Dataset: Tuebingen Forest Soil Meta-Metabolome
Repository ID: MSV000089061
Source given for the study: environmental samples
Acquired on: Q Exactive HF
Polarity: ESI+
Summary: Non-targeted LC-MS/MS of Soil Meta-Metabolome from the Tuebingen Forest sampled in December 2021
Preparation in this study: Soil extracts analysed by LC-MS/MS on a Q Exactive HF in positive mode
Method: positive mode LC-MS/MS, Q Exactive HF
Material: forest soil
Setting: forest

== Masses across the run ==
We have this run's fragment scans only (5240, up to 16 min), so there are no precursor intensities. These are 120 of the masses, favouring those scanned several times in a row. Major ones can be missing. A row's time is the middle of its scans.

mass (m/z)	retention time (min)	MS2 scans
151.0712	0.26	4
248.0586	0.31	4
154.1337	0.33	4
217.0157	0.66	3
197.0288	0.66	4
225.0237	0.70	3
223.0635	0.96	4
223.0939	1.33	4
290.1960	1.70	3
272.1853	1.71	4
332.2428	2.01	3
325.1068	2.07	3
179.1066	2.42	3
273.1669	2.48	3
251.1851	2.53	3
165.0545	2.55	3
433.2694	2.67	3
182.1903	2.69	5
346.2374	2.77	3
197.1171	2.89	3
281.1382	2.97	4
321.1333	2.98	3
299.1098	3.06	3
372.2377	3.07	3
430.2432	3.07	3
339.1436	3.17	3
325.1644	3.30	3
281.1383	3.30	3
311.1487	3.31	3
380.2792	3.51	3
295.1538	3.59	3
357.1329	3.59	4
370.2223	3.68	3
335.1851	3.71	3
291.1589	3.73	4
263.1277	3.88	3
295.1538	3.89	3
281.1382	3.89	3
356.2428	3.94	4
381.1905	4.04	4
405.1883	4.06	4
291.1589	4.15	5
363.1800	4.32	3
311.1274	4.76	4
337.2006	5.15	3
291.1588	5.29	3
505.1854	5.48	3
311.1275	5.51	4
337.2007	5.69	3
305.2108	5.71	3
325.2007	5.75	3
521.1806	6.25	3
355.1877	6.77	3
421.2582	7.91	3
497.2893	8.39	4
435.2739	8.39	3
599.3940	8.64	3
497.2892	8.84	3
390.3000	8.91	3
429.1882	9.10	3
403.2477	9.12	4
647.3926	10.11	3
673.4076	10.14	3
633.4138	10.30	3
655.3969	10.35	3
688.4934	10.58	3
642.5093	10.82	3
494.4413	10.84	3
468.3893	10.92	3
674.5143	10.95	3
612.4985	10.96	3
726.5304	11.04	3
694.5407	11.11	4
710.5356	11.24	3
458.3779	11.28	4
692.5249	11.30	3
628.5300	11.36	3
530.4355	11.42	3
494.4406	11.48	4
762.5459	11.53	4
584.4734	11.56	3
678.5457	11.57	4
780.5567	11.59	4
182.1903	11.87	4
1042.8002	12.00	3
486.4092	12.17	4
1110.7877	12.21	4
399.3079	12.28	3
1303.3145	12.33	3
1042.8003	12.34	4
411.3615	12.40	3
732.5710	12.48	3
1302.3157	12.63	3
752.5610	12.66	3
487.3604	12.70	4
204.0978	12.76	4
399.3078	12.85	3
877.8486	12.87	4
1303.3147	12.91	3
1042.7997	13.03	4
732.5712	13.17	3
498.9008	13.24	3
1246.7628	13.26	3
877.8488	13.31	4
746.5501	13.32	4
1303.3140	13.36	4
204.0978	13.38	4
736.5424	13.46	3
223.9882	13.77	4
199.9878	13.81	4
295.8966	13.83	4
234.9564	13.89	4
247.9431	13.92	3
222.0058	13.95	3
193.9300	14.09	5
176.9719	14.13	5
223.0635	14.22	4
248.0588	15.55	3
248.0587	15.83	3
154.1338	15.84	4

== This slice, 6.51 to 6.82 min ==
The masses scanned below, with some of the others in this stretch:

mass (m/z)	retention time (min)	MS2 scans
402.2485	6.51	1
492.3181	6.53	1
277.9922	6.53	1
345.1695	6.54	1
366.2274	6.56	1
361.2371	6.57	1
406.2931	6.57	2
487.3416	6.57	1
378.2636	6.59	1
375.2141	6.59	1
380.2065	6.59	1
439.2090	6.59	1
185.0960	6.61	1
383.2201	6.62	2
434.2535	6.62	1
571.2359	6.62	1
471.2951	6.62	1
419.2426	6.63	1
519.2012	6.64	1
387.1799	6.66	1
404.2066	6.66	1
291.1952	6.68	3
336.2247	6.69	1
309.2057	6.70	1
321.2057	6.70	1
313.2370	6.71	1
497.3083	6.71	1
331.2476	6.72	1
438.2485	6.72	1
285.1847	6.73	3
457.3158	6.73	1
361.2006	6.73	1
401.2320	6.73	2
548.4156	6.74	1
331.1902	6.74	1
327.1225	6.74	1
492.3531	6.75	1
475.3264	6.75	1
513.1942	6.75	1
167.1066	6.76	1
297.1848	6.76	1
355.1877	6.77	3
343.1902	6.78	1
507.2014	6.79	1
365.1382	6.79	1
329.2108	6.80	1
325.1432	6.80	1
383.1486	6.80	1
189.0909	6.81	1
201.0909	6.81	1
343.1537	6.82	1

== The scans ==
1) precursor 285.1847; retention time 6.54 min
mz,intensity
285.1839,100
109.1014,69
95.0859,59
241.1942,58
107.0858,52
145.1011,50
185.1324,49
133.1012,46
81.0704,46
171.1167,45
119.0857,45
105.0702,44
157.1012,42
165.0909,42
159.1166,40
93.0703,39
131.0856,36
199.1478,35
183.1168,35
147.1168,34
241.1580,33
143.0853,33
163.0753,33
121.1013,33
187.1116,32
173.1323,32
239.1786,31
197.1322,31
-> Ion formula C19H25O2+; adduct and structure open. Confidence 1.00.
Annotated peaks:
- m/z 81.0704 C6H9+
- m/z 93.0703 C7H9+
- m/z 95.0859 C7H11+
- m/z 105.0702 C8H9+
- m/z 107.0858 C8H11+
- m/z 109.1014 C8H13+
- m/z 119.0857 C9H11+
- m/z 143.0853 C11H11+
- m/z 163.0753 C10H11O2+
- m/z 165.0909 C10H13O2+
- m/z 183.1168 C14H15+
- m/z 185.1324 C14H17+
- m/z 187.1116 C13H15O+ (loss of C6H10O)
- m/z 197.1322 C15H17+ (loss of C4H8O2)
- m/z 199.1478 C15H19+ (loss of C4H6O2)
- m/z 241.1580 C17H21O+ (loss of C2H4O)
- m/z 285.1839 C19H25O2+ (precursor)

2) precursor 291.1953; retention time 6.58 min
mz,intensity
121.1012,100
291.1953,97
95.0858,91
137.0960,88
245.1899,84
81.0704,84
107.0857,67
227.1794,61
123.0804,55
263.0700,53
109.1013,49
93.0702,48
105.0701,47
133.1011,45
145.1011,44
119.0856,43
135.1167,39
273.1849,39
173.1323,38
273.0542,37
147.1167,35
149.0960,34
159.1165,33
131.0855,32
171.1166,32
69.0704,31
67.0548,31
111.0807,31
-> Level 3: related to the [M+H]+ ion of 7-ethenyl-1,4a,7-trimethyl-6-oxo-2,3,4,8,8a,9,10,10a-octahydrophenanthrene-1-carboxylic acid, C=CC1(C)CC2CCC3C(C)(C(=O)O)CCCC3(C)C2=CC1=O, with -C2H2 (-26.0157 Da). 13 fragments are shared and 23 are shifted. Ion C18H27O3+, neutral C18H26O3. Reads as C2H2 fewer. Treat the relationship as a lead only.
Annotated peaks:
- m/z 67.0548 C5H7+
- m/z 69.0704 C5H9+
- m/z 81.0704 C6H9+
- m/z 93.0702 C7H9+
- m/z 95.0858 C7H11+
- m/z 105.0701 C8H9+
- m/z 107.0857 C8H11+
- m/z 109.1013 C8H13+
- m/z 111.0807 C7H11O+
- m/z 119.0856 C9H11+
- m/z 123.0804 C8H11O+
- m/z 137.0960 C9H13O+
- m/z 227.1794 C17H23+ (loss of CH2O2 + H2O)
- m/z 245.1899 C17H25O+ (loss of CH2O2)
- m/z 291.1953 C18H27O3+ (precursor)

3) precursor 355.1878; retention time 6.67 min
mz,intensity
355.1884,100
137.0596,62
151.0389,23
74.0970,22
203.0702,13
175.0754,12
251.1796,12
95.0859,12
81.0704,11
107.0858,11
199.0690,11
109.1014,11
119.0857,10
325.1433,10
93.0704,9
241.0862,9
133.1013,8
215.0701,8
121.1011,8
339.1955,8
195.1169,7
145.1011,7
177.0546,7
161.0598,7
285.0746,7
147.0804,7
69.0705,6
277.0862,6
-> Likely formula C20H28O4 ([M+Na]+, ion C20H28NaO4+). Confidence 0.94.
Annotated peaks:
- m/z 69.0705 C5H9+
- m/z 81.0704 C6H9+
- m/z 93.0704 C7H9+
- m/z 95.0859 C7H11+
- m/z 107.0858 C8H11+
- m/z 109.1014 C8H13+
- m/z 119.0857 C9H11+
- m/z 137.0596 C8H9O2+
- m/z 151.0389 C8H7O3+
- m/z 161.0598 C10H9O2+
- m/z 175.0754 C11H11O2+
- m/z 177.0546 C10H9O3+
- m/z 195.1169 C15H15+
- m/z 203.0702 C12H11O3+
- m/z 215.0701 C13H11O3+
- m/z 251.1796 C19H23+
- m/z 355.1884 C20H28NaO4+ (precursor)

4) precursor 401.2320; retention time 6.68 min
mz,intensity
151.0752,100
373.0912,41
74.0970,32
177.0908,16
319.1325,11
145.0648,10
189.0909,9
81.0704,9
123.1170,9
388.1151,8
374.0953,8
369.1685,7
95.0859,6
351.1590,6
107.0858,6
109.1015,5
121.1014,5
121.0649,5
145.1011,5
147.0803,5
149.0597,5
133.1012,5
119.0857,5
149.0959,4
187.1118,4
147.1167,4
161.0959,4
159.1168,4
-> Tentative composition C24H33O5+. Confidence 0.87.
Annotated peaks:
- m/z 81.0704 C6H9+
- m/z 95.0859 C7H11+
- m/z 107.0858 C8H11+
- m/z 109.1015 C8H13+
- m/z 119.0857 C9H11+
- m/z 121.0649 C8H9O+
- m/z 123.1170 C9H15+
- m/z 145.0648 C10H9O+
- m/z 149.0597 C9H9O2+
- m/z 151.0752 C9H11O2+
- m/z 177.0908 C11H13O2+
- m/z 187.1118 C13H15O+
- m/z 189.0909 C12H13O2+
Structure candidates, most likely first:
- COCC(Cc1ccc(OC)c(OC)c1)C(COC)Cc1ccc(OC)c(OC)c1 as [M+H-H2O]+: 0.17
- CC(=O)OCC(=O)C1CCC2C3CC(CO)C4=CC(=O)C=CC4(C)C3CCC12C as [M+H]+: 0.04
- not listed: 0.79

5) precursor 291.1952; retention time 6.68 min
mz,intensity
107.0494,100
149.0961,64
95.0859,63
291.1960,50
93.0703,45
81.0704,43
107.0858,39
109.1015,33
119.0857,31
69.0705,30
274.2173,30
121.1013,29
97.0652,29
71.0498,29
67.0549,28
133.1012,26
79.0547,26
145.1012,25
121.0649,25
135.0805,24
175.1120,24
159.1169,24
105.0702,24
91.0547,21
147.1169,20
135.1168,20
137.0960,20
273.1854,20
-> Ion formula C18H27O3+; adduct and structure open. Confidence 1.00.
Annotated peaks:
- m/z 67.0549 C5H7+
- m/z 69.0705 C5H9+
- m/z 71.0498 C4H7O+
- m/z 79.0547 C6H7+
- m/z 81.0704 C6H9+
- m/z 91.0547 C7H7+
- m/z 93.0703 C7H9+
- m/z 95.0859 C7H11+
- m/z 97.0652 C6H9O+
- m/z 105.0702 C8H9+
- m/z 107.0494 C7H7O+
- m/z 107.0858 C8H11+
- m/z 109.1015 C8H13+
- m/z 119.0857 C9H11+
- m/z 121.0649 C8H9O+
- m/z 135.0805 C9H11O+
- m/z 137.0960 C9H13O+
- m/z 175.1120 C12H15O+
- m/z 273.1854 C18H25O2+ (loss of H2O)
- m/z 291.1960 C18H27O3+ (precursor)

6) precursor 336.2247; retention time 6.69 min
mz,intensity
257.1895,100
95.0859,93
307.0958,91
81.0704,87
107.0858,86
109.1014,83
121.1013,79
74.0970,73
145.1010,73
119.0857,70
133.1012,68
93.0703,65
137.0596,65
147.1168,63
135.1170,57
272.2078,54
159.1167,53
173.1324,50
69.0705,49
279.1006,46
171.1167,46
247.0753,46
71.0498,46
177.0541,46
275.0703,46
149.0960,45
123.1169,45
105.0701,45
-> Likely formula C20H30O4 ([M+H]+, ion C20H31O4+). The selected precursor is its M+1 isotope peak. Confidence 0.81.

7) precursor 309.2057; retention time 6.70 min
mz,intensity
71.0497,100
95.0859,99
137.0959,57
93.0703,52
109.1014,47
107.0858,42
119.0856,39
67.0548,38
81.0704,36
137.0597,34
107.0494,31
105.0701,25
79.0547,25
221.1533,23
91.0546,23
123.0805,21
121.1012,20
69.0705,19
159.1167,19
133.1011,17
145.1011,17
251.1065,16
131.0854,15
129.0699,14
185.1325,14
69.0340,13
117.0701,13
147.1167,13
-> Ion formula C18H29O4+; adduct and structure open. Confidence 0.99.
Annotated peaks:
- m/z 67.0548 C5H7+
- m/z 69.0340 C4H5O+
- m/z 69.0705 C5H9+
- m/z 71.0497 C4H7O+
- m/z 79.0547 C6H7+
- m/z 81.0704 C6H9+
- m/z 91.0546 C7H7+
- m/z 93.0703 C7H9+
- m/z 95.0859 C7H11+
- m/z 105.0701 C8H9+
- m/z 107.0494 C7H7O+
- m/z 107.0858 C8H11+
- m/z 109.1014 C8H13+
- m/z 117.0701 C9H9+
- m/z 119.0856 C9H11+
- m/z 123.0805 C8H11O+
- m/z 129.0699 C10H9+
- m/z 137.0597 C8H9O2+
- m/z 137.0959 C9H13O+
- m/z 221.1533 C14H21O2+ (loss of C4H8O2)

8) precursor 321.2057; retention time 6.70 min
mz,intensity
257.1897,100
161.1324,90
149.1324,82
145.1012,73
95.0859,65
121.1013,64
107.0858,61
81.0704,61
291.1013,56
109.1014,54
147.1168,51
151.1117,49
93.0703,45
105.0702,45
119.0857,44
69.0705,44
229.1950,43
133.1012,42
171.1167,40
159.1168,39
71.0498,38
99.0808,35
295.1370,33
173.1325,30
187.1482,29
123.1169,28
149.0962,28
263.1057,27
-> Likely formula C19H28O4 ([M+H]+, ion C19H29O4+). Confidence 0.90.
Annotated peaks:
- m/z 69.0705 C5H9+
- m/z 71.0498 C4H7O+
- m/z 81.0704 C6H9+
- m/z 93.0703 C7H9+
- m/z 95.0859 C7H11+
- m/z 99.0808 C6H11O+
- m/z 105.0702 C8H9+
- m/z 107.0858 C8H11+
- m/z 109.1014 C8H13+
- m/z 119.0857 C9H11+
- m/z 123.1169 C9H15+
- m/z 149.1324 C11H17+
- m/z 151.1117 C10H15O+
- m/z 161.1324 C12H17+
- m/z 187.1482 C14H19+
- m/z 229.1950 C17H25+ (loss of C2H4O4)
- m/z 257.1897 C18H25O+ (loss of CH2O2 + H2O)

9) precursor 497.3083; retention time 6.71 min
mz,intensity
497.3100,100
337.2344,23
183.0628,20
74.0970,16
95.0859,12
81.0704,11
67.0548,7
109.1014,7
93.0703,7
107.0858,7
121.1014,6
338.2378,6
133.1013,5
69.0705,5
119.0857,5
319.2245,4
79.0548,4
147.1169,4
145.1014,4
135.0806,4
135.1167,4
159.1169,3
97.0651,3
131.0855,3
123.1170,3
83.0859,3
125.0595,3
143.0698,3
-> Low-mass fragments fit 135.0806 C9H11O+, 125.0595 C7H9O2+, 123.1170 C9H15+, 119.0857 C9H11+, 109.1014 C8H13+, 107.0858 C8H11+, 97.0651 C6H9O+, 95.0859 C7H11+, 93.0703 C7H9+, 83.0859 C6H11+, 81.0704 C6H9+, 79.0548 C6H7+.

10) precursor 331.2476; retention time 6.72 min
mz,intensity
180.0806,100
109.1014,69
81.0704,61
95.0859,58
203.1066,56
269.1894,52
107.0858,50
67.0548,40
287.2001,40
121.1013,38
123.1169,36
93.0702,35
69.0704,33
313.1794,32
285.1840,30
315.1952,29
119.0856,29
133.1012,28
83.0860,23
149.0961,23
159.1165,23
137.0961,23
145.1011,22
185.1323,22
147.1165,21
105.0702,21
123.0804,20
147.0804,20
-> Ion formula C18H35O5+; adduct and structure open. This ion alone may not settle the call. Confidence 0.95.
Annotated peaks:
- m/z 67.0548 C5H7+
- m/z 69.0704 C5H9+
- m/z 81.0704 C6H9+
- m/z 83.0860 C6H11+
- m/z 93.0702 C7H9+
- m/z 95.0859 C7H11+
- m/z 105.0702 C8H9+
- m/z 107.0858 C8H11+
- m/z 109.1014 C8H13+
- m/z 119.0856 C9H11+
- m/z 123.0804 C8H11O+
- m/z 123.1169 C9H15+
- m/z 137.0961 C9H13O+

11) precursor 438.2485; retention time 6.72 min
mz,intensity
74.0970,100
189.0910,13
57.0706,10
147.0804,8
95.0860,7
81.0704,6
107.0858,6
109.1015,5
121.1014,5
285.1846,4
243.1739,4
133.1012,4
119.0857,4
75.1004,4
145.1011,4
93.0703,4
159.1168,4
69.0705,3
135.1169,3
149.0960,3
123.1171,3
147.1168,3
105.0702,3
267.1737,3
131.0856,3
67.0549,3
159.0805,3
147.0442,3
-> Tentative composition C23H36NO7+. This ion alone may not settle the call. Confidence 0.68.
Annotated peaks:
- m/z 57.0706 C4H9+
- m/z 74.0970 C4H12N+
- m/z 81.0704 C6H9+
- m/z 95.0860 C7H11+
- m/z 107.0858 C8H11+
- m/z 109.1015 C8H13+
- m/z 119.0857 C9H11+
- m/z 189.0910 C12H13O2+
- m/z 243.1739 C17H23O+
- m/z 285.1846 C19H25O2+

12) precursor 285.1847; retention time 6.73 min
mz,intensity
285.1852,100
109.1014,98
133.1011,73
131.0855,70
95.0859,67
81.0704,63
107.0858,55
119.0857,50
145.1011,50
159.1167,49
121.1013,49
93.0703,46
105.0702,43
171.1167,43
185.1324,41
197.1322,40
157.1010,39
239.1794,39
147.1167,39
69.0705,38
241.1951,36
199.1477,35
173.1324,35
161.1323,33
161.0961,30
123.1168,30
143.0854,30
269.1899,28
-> Ion formula C19H25O2+; adduct and structure open. Confidence 1.00.
Annotated peaks:
- m/z 69.0705 C5H9+
- m/z 81.0704 C6H9+
- m/z 93.0703 C7H9+
- m/z 95.0859 C7H11+
- m/z 105.0702 C8H9+
- m/z 107.0858 C8H11+
- m/z 109.1014 C8H13+
- m/z 119.0857 C9H11+
- m/z 123.1168 C9H15+
- m/z 143.0854 C11H11+
- m/z 161.0961 C11H13O+
- m/z 161.1323 C12H17+
- m/z 185.1324 C14H17+
- m/z 197.1322 C15H17+ (loss of C4H8O2)
- m/z 199.1477 C15H19+ (loss of C4H6O2)
- m/z 239.1794 C18H23+ (loss of CH2O2)
- m/z 241.1951 C18H25+ (loss of CO2)
- m/z 285.1852 C19H25O2+ (precursor)

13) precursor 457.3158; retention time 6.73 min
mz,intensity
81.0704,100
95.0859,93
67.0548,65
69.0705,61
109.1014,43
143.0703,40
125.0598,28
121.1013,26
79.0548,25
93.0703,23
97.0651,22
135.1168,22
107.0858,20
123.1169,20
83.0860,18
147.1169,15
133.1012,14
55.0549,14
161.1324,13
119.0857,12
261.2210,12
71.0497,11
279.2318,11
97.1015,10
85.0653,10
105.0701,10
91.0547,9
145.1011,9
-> Low-mass fragments fit 161.1324 C12H17+, 143.0703 C7H11O3+, 125.0598 C7H9O2+, 123.1169 C9H15+, 119.0857 C9H11+, 109.1014 C8H13+, 107.0858 C8H11+, 105.0701 C8H9+, 97.1015 C7H13+, 97.0651 C6H9O+, 95.0859 C7H11+, 93.0703 C7H9+, 91.0547 C7H7+, 85.0653 C5H9O+, 83.0860 C6H11+, 81.0704 C6H9+, 79.0548 C6H7+.

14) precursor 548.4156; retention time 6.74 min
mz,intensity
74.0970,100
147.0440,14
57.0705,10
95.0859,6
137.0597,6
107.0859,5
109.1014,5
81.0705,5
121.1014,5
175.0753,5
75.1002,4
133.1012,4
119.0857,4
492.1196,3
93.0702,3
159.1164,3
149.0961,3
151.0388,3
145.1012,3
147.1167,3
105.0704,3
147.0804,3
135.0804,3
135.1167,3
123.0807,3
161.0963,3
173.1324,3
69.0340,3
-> Low-mass fragments fit 109.1014 C8H13+, 107.0859 C8H11+, 95.0859 C7H11+.

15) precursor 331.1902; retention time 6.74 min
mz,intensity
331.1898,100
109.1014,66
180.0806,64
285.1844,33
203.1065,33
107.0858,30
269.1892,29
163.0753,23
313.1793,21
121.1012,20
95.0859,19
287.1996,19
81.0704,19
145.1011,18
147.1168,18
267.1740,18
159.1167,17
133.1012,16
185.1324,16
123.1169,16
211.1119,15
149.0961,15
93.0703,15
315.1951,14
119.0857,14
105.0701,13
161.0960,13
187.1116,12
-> Ion formula C20H27O4+; adduct and structure open. Confidence 0.99.
Annotated peaks:
- m/z 81.0704 C6H9+
- m/z 93.0703 C7H9+
- m/z 95.0859 C7H11+
- m/z 105.0701 C8H9+
- m/z 107.0858 C8H11+
- m/z 109.1014 C8H13+
- m/z 119.0857 C9H11+
- m/z 123.1169 C9H15+
- m/z 161.0960 C11H13O+
- m/z 163.0753 C10H11O2+
- m/z 185.1324 C14H17+
- m/z 187.1116 C13H15O+
- m/z 203.1065 C13H15O2+
- m/z 211.1119 C15H15O+
- m/z 267.1740 C19H23O+ (loss of CH2O2 + H2O)
- m/z 285.1844 C19H25O2+ (loss of CH2O2)
- m/z 313.1793 C20H25O3+ (loss of H2O)
- m/z 331.1898 C20H27O4+ (precursor)

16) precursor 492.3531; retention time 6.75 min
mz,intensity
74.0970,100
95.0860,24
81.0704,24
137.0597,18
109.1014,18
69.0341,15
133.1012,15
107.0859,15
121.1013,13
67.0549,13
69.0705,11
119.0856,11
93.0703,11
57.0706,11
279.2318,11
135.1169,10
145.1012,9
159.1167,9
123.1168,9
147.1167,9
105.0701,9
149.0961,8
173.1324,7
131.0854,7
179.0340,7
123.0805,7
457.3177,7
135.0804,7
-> Low-mass fragments fit 135.0804 C9H11O+, 123.1168 C9H15+, 123.0805 C8H11O+, 119.0856 C9H11+, 109.1014 C8H13+, 107.0859 C8H11+, 105.0701 C8H9+, 95.0860 C7H11+, 93.0703 C7H9+, 81.0704 C6H9+.

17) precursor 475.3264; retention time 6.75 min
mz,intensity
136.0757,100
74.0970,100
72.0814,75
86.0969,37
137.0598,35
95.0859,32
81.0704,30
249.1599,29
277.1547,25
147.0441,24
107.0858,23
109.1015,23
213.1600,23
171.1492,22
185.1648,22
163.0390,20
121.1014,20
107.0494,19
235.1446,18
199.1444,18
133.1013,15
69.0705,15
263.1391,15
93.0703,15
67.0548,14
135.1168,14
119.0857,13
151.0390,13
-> Low-mass fragments fit 171.1492 C9H19N2O+, 137.0598 C8H9O2+, 136.0757 C8H10NO+, 119.0857 C9H11+, 109.1015 C8H13+, 107.0858 C8H11+, 107.0494 C7H7O+, 95.0859 C7H11+, 93.0703 C7H9+, 86.0969 C5H12N+.

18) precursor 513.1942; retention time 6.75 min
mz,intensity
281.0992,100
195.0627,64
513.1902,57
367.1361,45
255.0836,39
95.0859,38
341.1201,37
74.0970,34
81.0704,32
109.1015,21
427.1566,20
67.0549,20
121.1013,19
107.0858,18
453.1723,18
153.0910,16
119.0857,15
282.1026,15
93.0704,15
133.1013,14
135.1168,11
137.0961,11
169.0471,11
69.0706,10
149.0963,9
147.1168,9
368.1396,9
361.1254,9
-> Mass differences fit C6H10O4 to 367.1361. Low-mass fragments fit 137.0961 C9H13O+, 119.0857 C9H11+, 109.1015 C8H13+, 107.0858 C8H11+, 95.0859 C7H11+, 93.0704 C7H9+, 81.0704 C6H9+.

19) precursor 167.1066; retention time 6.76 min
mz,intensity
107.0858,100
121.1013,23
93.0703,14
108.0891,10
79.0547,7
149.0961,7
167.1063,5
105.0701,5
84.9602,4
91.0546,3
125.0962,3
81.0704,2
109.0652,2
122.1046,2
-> Ion formula C10H15O2+; adduct and structure open. Confidence 1.00.
Annotated peaks:
- m/z 79.0547 C6H7+ (loss of C4H8O2)
- m/z 93.0703 C7H9+ (loss of C3H6O2)
- m/z 105.0701 C8H9+ (loss of C2H6O2)
- m/z 107.0858 C8H11+ (loss of C2H4O2)
- m/z 167.1063 C10H15O2+ (precursor)

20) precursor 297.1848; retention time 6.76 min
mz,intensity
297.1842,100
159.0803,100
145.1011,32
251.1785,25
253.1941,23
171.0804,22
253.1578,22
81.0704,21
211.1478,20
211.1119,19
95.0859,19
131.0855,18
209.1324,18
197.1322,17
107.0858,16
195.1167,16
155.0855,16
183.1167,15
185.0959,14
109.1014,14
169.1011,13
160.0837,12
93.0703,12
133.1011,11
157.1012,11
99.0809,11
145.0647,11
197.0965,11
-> Ion formula C20H25O2+; adduct and structure open. Confidence 1.00.
Annotated peaks:
- m/z 81.0704 C6H9+
- m/z 93.0703 C7H9+
- m/z 95.0859 C7H11+
- m/z 99.0809 C6H11O+
- m/z 107.0858 C8H11+
- m/z 109.1014 C8H13+
- m/z 145.0647 C10H9O+
- m/z 155.0855 C12H11+
- m/z 159.0803 C11H11O+
- m/z 169.1011 C13H13+
- m/z 171.0804 C12H11O+
- m/z 183.1167 C14H15+
- m/z 185.0959 C13H13O+
- m/z 195.1167 C15H15+
- m/z 197.0965 C14H13O+
- m/z 197.1322 C15H17+
- m/z 209.1324 C16H17+ (loss of C4H8O2)
- m/z 211.1119 C15H15O+ (loss of C5H10O)
- m/z 211.1478 C16H19+ (loss of C4H6O2)
- m/z 297.1842 C20H25O2+ (precursor)

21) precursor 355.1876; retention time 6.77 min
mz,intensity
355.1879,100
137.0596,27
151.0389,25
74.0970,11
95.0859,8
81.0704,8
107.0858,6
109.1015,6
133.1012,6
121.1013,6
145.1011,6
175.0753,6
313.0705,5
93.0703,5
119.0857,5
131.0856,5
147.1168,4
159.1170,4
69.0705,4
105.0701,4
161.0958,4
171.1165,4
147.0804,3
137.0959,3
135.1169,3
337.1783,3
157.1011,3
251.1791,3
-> Likely formula C20H28O4 ([M+Na]+, ion C20H28NaO4+). Confidence 0.95.
Annotated peaks:
- m/z 69.0705 C5H9+
- m/z 81.0704 C6H9+
- m/z 93.0703 C7H9+
- m/z 95.0859 C7H11+
- m/z 105.0701 C8H9+
- m/z 107.0858 C8H11+
- m/z 109.1015 C8H13+
- m/z 119.0857 C9H11+
- m/z 137.0596 C8H9O2+
- m/z 137.0959 C9H13O+
- m/z 151.0389 C8H7O3+
- m/z 161.0958 C11H13O+
- m/z 175.0753 C11H11O2+
- m/z 251.1791 C19H23+
- m/z 337.1783 C20H26NaO3+ (loss of H2O)
- m/z 355.1879 C20H28NaO4+ (precursor)

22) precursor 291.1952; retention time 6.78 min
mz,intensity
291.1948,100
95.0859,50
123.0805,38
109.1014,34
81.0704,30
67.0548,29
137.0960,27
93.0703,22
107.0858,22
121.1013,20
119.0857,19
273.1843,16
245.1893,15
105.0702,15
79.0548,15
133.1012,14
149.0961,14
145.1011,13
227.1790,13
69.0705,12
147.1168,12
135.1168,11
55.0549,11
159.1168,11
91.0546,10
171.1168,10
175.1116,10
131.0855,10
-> Ion formula C18H27O3+; adduct and structure open. Confidence 1.00.
Annotated peaks:
- m/z 55.0549 C4H7+
- m/z 67.0548 C5H7+
- m/z 69.0705 C5H9+
- m/z 79.0548 C6H7+
- m/z 81.0704 C6H9+
- m/z 91.0546 C7H7+
- m/z 93.0703 C7H9+
- m/z 95.0859 C7H11+
- m/z 105.0702 C8H9+
- m/z 107.0858 C8H11+
- m/z 109.1014 C8H13+
- m/z 119.0857 C9H11+
- m/z 123.0805 C8H11O+
- m/z 137.0960 C9H13O+
- m/z 175.1116 C12H15O+
- m/z 227.1790 C17H23+ (loss of CH2O2 + H2O)
- m/z 245.1893 C17H25O+ (loss of CH2O2)
- m/z 273.1843 C18H25O2+ (loss of H2O)
- m/z 291.1948 C18H27O3+ (precursor)

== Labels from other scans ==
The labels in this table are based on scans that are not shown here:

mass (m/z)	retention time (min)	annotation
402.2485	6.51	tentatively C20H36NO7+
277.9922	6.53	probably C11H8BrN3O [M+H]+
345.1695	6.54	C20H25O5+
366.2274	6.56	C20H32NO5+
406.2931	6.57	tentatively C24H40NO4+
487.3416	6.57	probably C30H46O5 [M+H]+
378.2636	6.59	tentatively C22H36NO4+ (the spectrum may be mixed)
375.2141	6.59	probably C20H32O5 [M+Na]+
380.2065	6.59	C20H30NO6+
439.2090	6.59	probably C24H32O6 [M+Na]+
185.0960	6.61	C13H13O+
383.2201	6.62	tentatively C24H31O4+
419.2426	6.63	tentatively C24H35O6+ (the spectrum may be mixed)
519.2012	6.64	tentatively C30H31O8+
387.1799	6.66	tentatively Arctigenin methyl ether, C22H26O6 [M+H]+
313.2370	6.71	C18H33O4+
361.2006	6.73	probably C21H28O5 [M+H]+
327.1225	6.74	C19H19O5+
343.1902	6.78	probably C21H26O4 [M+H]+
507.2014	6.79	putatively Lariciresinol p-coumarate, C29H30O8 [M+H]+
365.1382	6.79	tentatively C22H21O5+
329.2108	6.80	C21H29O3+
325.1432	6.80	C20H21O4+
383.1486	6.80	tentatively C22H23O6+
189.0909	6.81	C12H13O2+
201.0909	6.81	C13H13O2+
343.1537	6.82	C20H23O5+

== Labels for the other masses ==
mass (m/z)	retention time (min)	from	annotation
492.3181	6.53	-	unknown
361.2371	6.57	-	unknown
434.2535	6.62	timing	probably [M+NH4]+ of the molecule that gives 439.2090 (C24H32O6)
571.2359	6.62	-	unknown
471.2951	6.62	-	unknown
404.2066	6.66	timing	probably [M+NH4]+ of the molecule that gives 387.1799 (tentatively Arctigenin methyl ether)
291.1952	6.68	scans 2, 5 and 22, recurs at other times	probably C18H26O3 [M+H]+ (perhaps background, or a peak's tail)
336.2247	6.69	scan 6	perhaps an isotope peak of C20H31O4+
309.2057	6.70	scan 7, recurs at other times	C18H29O4+ (perhaps background, or a peak's tail)
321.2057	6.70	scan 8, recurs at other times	probably C19H28O4 [M+H]+ (perhaps background, or a peak's tail)
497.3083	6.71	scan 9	unknown
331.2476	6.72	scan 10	probably C18H35O5+
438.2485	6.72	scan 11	tentatively C23H36NO7+
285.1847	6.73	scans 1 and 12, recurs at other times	C19H25O2+ (perhaps background, or a peak's tail)
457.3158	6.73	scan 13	unknown
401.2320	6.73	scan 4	tentatively C24H33O5+
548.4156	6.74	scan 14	unknown
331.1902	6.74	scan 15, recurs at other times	C20H27O4+ (perhaps background, or a peak's tail)
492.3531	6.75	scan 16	unknown
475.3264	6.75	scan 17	unknown
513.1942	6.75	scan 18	unknown
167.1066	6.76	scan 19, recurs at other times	C10H15O2+ (perhaps background, or a peak's tail)
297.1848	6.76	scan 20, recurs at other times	C20H25O2+ (perhaps background, or a peak's tail)
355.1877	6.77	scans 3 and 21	probably C20H28O4 [M+Na]+

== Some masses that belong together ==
- At 6.59 min, 2 masses probably come from one molecule, C24H32O6: 439.2090 [M+Na]+ and 434.2535 [M+NH4]+.
- At 6.66 min, 2 masses probably come from one molecule, tentatively Arctigenin methyl ether (C22H26O6): 387.1799 [M+H]+ and 404.2066 [M+NH4]+.